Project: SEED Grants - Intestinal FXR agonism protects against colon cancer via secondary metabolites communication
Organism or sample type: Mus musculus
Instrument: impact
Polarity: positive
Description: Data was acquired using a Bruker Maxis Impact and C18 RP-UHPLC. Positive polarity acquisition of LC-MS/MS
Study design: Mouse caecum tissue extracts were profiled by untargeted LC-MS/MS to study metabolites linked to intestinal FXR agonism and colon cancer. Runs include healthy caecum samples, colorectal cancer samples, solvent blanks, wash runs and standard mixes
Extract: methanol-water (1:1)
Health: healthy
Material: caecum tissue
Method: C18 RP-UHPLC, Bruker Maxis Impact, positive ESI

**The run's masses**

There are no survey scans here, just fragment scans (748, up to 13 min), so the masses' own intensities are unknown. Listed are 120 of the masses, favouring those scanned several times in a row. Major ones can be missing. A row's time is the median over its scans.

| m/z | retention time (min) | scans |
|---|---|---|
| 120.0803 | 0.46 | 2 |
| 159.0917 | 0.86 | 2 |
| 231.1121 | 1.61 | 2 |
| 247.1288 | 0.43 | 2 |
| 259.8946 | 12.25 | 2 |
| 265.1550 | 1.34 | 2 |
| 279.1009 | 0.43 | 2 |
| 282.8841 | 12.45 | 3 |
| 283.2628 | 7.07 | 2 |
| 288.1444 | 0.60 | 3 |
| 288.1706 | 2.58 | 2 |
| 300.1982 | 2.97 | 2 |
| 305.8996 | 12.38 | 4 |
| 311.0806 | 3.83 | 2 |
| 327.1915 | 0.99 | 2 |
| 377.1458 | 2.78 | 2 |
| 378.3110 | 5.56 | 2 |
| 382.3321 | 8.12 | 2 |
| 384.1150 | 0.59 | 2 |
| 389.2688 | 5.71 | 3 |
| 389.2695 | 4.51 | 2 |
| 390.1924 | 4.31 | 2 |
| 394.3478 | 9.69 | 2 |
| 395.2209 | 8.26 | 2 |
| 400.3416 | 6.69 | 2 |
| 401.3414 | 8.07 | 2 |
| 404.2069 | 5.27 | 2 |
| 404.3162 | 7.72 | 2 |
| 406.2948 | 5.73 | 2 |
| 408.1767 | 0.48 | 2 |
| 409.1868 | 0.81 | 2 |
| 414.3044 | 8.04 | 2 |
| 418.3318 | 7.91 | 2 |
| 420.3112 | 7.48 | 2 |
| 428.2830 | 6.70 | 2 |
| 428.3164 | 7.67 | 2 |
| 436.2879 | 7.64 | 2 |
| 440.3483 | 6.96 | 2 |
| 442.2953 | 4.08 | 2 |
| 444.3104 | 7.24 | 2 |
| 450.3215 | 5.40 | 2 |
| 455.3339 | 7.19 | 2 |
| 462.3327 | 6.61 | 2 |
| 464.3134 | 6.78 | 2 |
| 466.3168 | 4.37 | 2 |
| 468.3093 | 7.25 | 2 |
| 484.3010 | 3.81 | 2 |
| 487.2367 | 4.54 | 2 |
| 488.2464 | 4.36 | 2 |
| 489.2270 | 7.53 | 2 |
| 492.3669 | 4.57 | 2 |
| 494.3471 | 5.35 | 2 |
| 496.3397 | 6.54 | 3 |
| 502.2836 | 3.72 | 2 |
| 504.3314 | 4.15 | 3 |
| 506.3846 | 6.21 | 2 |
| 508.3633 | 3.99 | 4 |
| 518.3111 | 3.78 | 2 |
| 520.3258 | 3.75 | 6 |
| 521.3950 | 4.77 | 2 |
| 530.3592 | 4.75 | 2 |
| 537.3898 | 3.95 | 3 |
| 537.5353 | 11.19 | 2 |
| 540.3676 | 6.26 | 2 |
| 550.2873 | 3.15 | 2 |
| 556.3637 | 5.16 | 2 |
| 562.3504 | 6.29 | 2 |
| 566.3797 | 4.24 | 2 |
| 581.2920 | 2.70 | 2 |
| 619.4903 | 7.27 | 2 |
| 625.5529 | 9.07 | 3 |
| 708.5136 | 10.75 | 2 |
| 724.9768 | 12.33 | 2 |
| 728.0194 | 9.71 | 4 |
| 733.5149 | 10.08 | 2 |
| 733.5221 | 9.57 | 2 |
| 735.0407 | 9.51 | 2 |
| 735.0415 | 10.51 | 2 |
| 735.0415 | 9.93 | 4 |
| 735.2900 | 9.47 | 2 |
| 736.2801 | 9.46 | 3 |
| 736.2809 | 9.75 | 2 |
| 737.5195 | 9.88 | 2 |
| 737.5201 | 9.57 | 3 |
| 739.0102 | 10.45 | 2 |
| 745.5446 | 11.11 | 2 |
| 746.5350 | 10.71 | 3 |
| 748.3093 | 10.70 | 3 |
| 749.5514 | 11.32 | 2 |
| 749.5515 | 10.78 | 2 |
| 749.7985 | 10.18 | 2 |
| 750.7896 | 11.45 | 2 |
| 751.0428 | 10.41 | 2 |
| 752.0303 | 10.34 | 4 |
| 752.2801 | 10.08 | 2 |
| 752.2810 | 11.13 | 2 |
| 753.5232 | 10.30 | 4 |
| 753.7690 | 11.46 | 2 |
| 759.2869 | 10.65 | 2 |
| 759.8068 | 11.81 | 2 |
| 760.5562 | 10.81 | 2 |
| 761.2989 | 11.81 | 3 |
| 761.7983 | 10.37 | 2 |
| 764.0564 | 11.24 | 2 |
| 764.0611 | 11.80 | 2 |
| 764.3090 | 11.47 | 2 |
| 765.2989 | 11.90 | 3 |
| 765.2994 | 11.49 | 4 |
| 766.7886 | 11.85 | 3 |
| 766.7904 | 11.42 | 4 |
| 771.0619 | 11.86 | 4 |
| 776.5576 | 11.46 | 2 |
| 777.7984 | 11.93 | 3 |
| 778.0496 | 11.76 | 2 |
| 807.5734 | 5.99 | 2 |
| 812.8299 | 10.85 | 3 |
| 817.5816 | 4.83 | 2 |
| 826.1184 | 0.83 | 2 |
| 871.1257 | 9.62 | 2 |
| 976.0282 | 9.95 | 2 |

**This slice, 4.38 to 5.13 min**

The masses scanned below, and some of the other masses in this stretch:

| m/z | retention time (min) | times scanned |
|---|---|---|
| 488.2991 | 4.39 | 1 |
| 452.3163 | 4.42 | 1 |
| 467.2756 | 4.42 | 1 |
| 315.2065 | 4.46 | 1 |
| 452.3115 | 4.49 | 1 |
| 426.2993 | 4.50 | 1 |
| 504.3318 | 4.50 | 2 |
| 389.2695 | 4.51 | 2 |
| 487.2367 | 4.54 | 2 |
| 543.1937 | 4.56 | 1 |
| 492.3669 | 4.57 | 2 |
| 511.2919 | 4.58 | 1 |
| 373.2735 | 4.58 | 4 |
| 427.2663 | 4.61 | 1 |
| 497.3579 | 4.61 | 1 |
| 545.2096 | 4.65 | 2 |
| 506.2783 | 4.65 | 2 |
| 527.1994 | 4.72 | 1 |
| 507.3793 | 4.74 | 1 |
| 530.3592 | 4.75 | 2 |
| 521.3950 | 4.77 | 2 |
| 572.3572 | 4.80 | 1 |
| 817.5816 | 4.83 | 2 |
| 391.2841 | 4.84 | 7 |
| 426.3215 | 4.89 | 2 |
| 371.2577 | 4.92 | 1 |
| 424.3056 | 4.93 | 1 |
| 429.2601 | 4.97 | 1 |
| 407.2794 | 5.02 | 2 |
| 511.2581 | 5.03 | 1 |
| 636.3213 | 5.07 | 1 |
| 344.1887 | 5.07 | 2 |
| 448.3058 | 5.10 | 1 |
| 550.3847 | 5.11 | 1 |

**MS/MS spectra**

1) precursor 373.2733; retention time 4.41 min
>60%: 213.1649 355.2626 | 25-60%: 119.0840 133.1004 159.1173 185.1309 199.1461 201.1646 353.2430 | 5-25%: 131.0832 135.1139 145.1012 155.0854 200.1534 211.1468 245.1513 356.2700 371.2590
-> Composition C24H37O3+; not identified further.

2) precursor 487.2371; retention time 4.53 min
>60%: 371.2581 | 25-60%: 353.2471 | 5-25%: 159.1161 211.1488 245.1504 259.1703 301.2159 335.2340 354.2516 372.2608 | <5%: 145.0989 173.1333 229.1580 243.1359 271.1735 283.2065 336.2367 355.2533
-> Likely formula C24H38O8S ([M+H]+, ion C24H39O8S+).

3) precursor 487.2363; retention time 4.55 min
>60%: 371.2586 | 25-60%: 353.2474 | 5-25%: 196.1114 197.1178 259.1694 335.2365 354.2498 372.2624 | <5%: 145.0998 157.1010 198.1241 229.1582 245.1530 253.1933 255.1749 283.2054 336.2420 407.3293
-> Ion formula probably C24H39O8S+.

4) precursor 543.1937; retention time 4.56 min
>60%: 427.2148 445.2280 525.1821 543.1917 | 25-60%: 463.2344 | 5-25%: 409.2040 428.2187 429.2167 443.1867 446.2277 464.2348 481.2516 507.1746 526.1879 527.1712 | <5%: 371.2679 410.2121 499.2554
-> Mass differences fit H2O to 525.1821. Ranked ion formulas (unconfirmed): C23H35N4O7S2+, score 0.10.

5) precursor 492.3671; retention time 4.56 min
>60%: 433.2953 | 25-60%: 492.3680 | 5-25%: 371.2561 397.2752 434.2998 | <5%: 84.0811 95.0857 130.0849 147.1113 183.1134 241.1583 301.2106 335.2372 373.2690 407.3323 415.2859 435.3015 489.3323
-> Ion formula probably C29H50NO5+. A better scan would help confirm this.
Fragment ions: m/z 95.0857 C7H11+ | m/z 433.2953 C26H41O5+ loss of C3H9N | m/z 492.3680 C29H50NO5+ precursor

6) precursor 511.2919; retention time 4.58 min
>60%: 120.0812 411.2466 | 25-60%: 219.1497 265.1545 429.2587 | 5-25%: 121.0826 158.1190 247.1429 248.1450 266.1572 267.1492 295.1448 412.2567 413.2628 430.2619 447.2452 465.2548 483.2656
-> Ion formula probably C28H39N4O5+.
Fragment ions: m/z 120.0812 C8H10N+ | m/z 219.1497 C13H19N2O+ | m/z 247.1429 C14H19N2O2+ | m/z 265.1545 C14H21N2O3+ | m/z 267.1492 C17H19N2O+ | m/z 295.1448 C18H19N2O2+ | m/z 412.2567 C24H34N3O3+ loss of C4H5NO2
Possible structures for C28H38N4O5 [M+H]+ (probability): 20% Bilaid A, CC(C)C(NC(=O)C(N)Cc1ccccc1)C(=O)NC(C(=O)NC(Cc1ccccc1)C(=O)O)C(C)C | 3% CC(C)C(N)C(=O)NC(Cc1ccccc1)C(=O)NC(Cc1ccccc1)C(=O)NC(C(=O)O)C(C)C (in silico) | 77% none of these

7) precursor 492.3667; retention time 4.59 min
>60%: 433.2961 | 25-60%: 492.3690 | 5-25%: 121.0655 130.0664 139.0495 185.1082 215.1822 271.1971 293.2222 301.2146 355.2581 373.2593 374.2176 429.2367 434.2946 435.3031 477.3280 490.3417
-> Ion formula probably C29H50NO5+. A better scan would help confirm this.
Fragment ions: m/z 121.0655 C8H9O+ | m/z 301.2146 C20H29O2+ loss of C9H21NO3 | m/z 433.2961 C26H41O5+ loss of C3H9N | m/z 492.3690 C29H50NO5+ precursor

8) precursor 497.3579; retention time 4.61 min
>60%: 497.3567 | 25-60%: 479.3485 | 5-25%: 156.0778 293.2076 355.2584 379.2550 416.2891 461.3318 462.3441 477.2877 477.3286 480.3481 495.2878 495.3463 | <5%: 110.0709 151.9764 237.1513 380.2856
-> Ion formula probably C27H49N2O6+. A better scan would help confirm this.
Fragment ions: m/z 293.2076 C13H29N2O5+ | m/z 355.2584 C19H35N2O4+ loss of C8H14O2 | m/z 462.3441 C27H46N2O4+• | m/z 479.3485 C27H47N2O5+ loss of H2O | m/z 497.3567 C27H49N2O6+ precursor

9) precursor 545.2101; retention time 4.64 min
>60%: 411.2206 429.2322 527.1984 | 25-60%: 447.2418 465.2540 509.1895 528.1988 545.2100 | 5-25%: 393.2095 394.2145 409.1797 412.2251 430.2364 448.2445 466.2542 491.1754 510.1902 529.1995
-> Mass differences fit H2O to 527.1984, 2 H2O to 509.1895, SO3 to 465.2540.

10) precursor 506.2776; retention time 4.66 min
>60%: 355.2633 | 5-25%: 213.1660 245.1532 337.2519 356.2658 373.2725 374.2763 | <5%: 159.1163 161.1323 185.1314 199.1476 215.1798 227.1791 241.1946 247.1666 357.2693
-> Composition C24H44NO8S+; not identified further. A better scan would help confirm this.

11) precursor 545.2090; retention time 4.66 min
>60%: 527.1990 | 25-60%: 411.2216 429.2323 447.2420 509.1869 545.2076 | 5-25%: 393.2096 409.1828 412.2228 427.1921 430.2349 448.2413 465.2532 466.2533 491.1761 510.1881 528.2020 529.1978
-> Mass differences fit H2O to 527.1990, 2 H2O to 509.1869, 3 H2O to 491.1761, SO3 to 465.2532. Ranked ion formulas (unconfirmed): C23H37N4O7S2+, score 0.11.

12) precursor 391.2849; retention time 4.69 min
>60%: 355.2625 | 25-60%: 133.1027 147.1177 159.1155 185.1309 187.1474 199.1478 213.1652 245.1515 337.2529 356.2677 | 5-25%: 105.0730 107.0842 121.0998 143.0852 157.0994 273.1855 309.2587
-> Composition C24H39O4+; not identified further. A better scan would help confirm this.

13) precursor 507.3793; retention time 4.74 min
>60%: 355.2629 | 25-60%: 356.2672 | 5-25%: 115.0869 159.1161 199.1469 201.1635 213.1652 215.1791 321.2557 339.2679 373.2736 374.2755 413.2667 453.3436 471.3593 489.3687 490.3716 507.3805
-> Likely formula C29H50N2O5 ([M+H]+, ion C29H51N2O5+). Much of the strong signal is not assigned to this ion.

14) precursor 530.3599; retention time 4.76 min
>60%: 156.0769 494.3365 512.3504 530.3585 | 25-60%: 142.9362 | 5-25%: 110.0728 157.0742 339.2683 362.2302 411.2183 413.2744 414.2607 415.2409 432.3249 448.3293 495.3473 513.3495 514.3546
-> Likely formula C30H47N3O5 ([M+H]+, ion C30H48N3O5+). Class: Steroids and steroid derivatives.
Fragment ions: m/z 156.0769 C6H10N3O2+ | m/z 339.2683 C24H35O+ loss of C6H13N3O4 | m/z 362.2302 C21H32NO4+ loss of C9H16N2O | m/z 494.3365 C30H44N3O3+ loss of 2 H2O | m/z 530.3585 C30H48N3O5+ precursor

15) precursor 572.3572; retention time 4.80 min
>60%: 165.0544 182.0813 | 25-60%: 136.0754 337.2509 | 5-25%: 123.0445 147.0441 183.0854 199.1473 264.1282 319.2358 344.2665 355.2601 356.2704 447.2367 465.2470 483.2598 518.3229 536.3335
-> Likely formula C33H49NO7 ([M+H]+, ion C33H50NO7+).
Fragment ions: m/z 123.0445 C7H7O2+ | m/z 136.0754 C8H10NO+ | m/z 147.0441 C9H7O2+ | m/z 165.0544 C9H9O3+ | m/z 182.0813 C9H12NO3+ | m/z 199.1473 C15H19+ | m/z 337.2509 C24H33O+ | m/z 447.2367 C25H35O7+ loss of C8H15N | m/z 483.2598 C28H37NO6+• | m/z 518.3229 C30H46O7+• | m/z 536.3335 C33H46NO5+ loss of 2 H2O

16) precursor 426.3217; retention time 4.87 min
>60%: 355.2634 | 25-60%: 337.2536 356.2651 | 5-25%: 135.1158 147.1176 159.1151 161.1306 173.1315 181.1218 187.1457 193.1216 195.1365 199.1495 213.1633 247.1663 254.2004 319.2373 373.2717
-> Likely formula C24H40O5 ([M+NH4]+, ion C24H44NO5+). Class: Steroids and steroid derivatives. A better scan would help confirm this.
Fragment ions: m/z 135.1158 C10H15+ | m/z 173.1315 C13H17+ | m/z 181.1218 C11H17O2+ | m/z 193.1216 C12H17O2+ | m/z 213.1633 C16H21+ | m/z 337.2536 C24H33O+ | m/z 355.2634 C24H35O2+ | m/z 373.2717 C24H37O3+ loss of 2 H2O + NH3

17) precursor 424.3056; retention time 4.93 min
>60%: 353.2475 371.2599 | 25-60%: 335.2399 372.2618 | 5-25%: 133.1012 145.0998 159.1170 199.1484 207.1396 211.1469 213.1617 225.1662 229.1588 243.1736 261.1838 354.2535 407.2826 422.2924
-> Composition C24H42NO5+; not identified further. A better scan would help confirm this.

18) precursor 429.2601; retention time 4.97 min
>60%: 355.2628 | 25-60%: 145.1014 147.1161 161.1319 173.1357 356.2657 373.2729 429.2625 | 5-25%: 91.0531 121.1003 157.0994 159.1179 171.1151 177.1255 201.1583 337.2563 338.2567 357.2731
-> Ion formula probably C24H38NaO5+.
Fragment ions: m/z 91.0531 C7H7+ | m/z 121.1003 C9H13+ | m/z 145.1014 C11H13+ | m/z 147.1161 C11H15+ | m/z 161.1319 C12H17+ | m/z 177.1255 C10H18NaO+ | m/z 338.2567 C22H35NaO+• | m/z 355.2628 C24H35O2+ | m/z 429.2625 C24H38NaO5+ precursor

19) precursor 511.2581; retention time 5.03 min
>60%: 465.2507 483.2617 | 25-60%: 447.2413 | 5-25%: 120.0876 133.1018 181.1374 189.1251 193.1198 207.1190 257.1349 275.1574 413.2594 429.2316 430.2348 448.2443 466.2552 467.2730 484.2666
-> Mass differences fit CO to 483.2617, CH2O2 to 465.2507, CH2O2 + H2O to 447.2413.

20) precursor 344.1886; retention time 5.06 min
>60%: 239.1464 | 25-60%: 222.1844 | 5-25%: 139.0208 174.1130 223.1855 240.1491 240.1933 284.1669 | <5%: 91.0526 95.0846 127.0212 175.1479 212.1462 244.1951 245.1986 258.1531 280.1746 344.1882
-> Ion formula probably C17H30NO4S+.
Fragment ions: m/z 139.0208 C7H7OS+ | m/z 174.1130 C8H16NO3+ loss of C9H14OS | m/z 222.1844 C14H24NO+ loss of C3H6O3S | m/z 239.1464 C14H23OS+ loss of C3H7NO3 | m/z 284.1669 C15H26NO2S+ loss of C2H4O2 | m/z 344.1882 C17H30NO4S+ precursor

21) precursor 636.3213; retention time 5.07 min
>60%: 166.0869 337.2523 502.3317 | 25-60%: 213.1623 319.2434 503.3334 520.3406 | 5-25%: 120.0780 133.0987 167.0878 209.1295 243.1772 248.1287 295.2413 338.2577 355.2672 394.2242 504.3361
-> Likely formula C33H49NO9S ([M+H]+, ion C33H50NO9S+). Class: Steroids and steroid derivatives.
Fragment ions: m/z 166.0869 C9H12NO2+ | m/z 243.1772 C14H27OS+ | m/z 248.1287 C14H18NO3+ | m/z 295.2413 C22H31+ | m/z 319.2434 C21H35S+ | m/z 337.2523 C24H33O+ | m/z 355.2672 C21H39O2S+ | m/z 394.2242 C18H36NO6S+ | m/z 520.3406 C30H48O7+•
Possible structures for C33H49NO9S [M+H]+ (probability): 16% CC(CCC(=O)NC(Cc1ccccc1)C(=O)O)C1CCC2C3C(O)CC4CC(OS(=O)(=O)O)CCC4(C)C3CC(O)C12C (in silico) | 6% CC(CCC(=O)NC(Cc1ccccc1)C(=O)O)C1CCC2C3C(O)CC4CC(O)CCC4(C)C3CC(OS(=O)(=O)O)C12C (in silico) | 78% none of these

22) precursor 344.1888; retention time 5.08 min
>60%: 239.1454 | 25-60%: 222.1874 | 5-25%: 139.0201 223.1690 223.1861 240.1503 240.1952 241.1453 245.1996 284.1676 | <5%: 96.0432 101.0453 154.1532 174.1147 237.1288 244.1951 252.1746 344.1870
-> Ion formula probably C17H30NO4S+.
Fragment ions: m/z 139.0201 C7H7OS+ | m/z 223.1690 C14H23O2+ loss of C3H7NO2S | m/z 239.1454 C14H23OS+ loss of C3H7NO3 | m/z 240.1952 C14H26NO2+ loss of C3H4O2S | m/z 284.1676 C15H26NO2S+ loss of C2H4O2 | m/z 344.1870 C17H30NO4S+ precursor

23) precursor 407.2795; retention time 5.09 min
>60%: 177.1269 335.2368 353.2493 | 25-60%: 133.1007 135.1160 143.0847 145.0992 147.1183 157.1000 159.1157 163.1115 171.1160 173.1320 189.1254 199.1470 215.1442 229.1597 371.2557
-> Composition C24H39O5+; not identified further.
Fragment ions: m/z 133.1007 C10H13+ | m/z 135.1160 C10H15+ | m/z 143.0847 C11H11+ | m/z 157.1000 C12H13+ | m/z 159.1157 C12H15+ | m/z 163.1115 C11H15O+ | m/z 171.1160 C13H15+ | m/z 173.1320 C13H17+ | m/z 177.1269 C12H17O+ | m/z 199.1470 C15H19+ | m/z 335.2368 C24H31O+ | m/z 371.2557 C24H35O3+ loss of 2 H2O
Possible structures for C24H38O5 [M+H]+ (probability): 4% 7-Ketodeoxycholic acid, CC(CCC(=O)O)C1CCC2C3C(=O)CC4CC(O)CCC4(C)C3CC(O)C12C | 4% CC(CCC(=O)O)C1CCC2C3C(=CC(O)C12C)C1(C)CCC(O)CC1CC3O | 3% CC(CCC(=O)O)C1CCC2C3C(=O)C(O)C4CC(O)CCC4(C)C3CCC12C | 89% none of these

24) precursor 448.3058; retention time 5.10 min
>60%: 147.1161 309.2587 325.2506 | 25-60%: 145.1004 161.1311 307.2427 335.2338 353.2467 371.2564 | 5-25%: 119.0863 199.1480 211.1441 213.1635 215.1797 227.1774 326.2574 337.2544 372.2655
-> Likely formula C26H41NO5 ([M+H]+, ion C26H42NO5+).
Fragment ions: m/z 145.1004 C11H13+ | m/z 147.1161 C11H15+ | m/z 199.1480 C15H19+ | m/z 213.1635 C16H21+ | m/z 215.1797 C16H23+ | m/z 307.2427 C23H31+ | m/z 325.2506 C23H33O+ loss of C3H9NO4 | m/z 353.2467 C24H33O2+ | m/z 371.2564 C24H35O3+ loss of C2H7NO2 | m/z 372.2655 C24H36O3+•
Possible structures for C26H41NO5 [M+H]+ (probability): 16% CC(CCC(=O)NCC(=O)O)C1CCC2C3CCC4CC(O)CCC4(C)C3CC(=O)C12C (in silico) | 84% none of these

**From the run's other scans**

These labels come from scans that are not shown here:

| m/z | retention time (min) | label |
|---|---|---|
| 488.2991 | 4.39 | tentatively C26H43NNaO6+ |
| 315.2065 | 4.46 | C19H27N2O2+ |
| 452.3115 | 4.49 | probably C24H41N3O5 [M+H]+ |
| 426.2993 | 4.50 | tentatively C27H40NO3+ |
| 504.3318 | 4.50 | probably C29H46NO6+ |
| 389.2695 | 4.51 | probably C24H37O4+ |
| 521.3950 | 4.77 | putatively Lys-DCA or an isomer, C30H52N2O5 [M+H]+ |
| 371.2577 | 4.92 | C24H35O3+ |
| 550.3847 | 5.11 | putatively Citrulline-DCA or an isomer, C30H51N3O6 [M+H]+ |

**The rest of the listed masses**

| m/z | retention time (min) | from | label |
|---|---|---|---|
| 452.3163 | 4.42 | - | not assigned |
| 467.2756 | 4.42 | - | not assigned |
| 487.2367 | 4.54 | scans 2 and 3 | probably C24H38O8S [M+H]+ |
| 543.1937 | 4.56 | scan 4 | not assigned |
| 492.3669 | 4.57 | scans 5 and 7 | tentatively C29H50NO5+ |
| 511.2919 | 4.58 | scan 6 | tentatively C28H39N4O5+ |
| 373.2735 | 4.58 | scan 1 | probably C24H37O3+ |
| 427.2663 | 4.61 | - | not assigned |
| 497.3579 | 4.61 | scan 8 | tentatively C27H49N2O6+ |
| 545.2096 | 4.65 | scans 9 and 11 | not assigned |
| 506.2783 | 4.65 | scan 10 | probably C24H44NO8S+ |
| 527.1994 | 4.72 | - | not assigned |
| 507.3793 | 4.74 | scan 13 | probably C29H50N2O5 [M+H]+ (the spectrum may be mixed) |
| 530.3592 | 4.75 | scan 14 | probably C30H47N3O5 [M+H]+ |
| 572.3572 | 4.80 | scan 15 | probably C33H49NO7 [M+H]+ |
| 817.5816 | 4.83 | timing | probably [2M+H]+ of the molecule that gives 426.3215 (C24H40O5) |
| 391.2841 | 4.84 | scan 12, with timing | probably [M+H-H2O]+ of the molecule that gives 426.3215 (C24H40O5) |
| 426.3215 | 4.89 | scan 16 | probably C24H40O5 [M+NH4]+ |
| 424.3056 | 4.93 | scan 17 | probably C24H42NO5+ |
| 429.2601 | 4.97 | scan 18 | tentatively C24H38NaO5+ |
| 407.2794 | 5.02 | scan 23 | C24H39O5+ |
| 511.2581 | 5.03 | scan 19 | not assigned |
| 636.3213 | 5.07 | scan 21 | probably C33H49NO9S [M+H]+ |
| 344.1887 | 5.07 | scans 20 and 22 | tentatively C17H30NO4S+ |
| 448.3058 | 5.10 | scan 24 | probably C26H41NO5 [M+H]+ |

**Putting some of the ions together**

- At 4.89 min, 3 masses probably come from one molecule, C24H40O5: 426.3215 [M+NH4]+, 391.2841 [M+H-H2O]+ and 817.5816 [2M+H]+.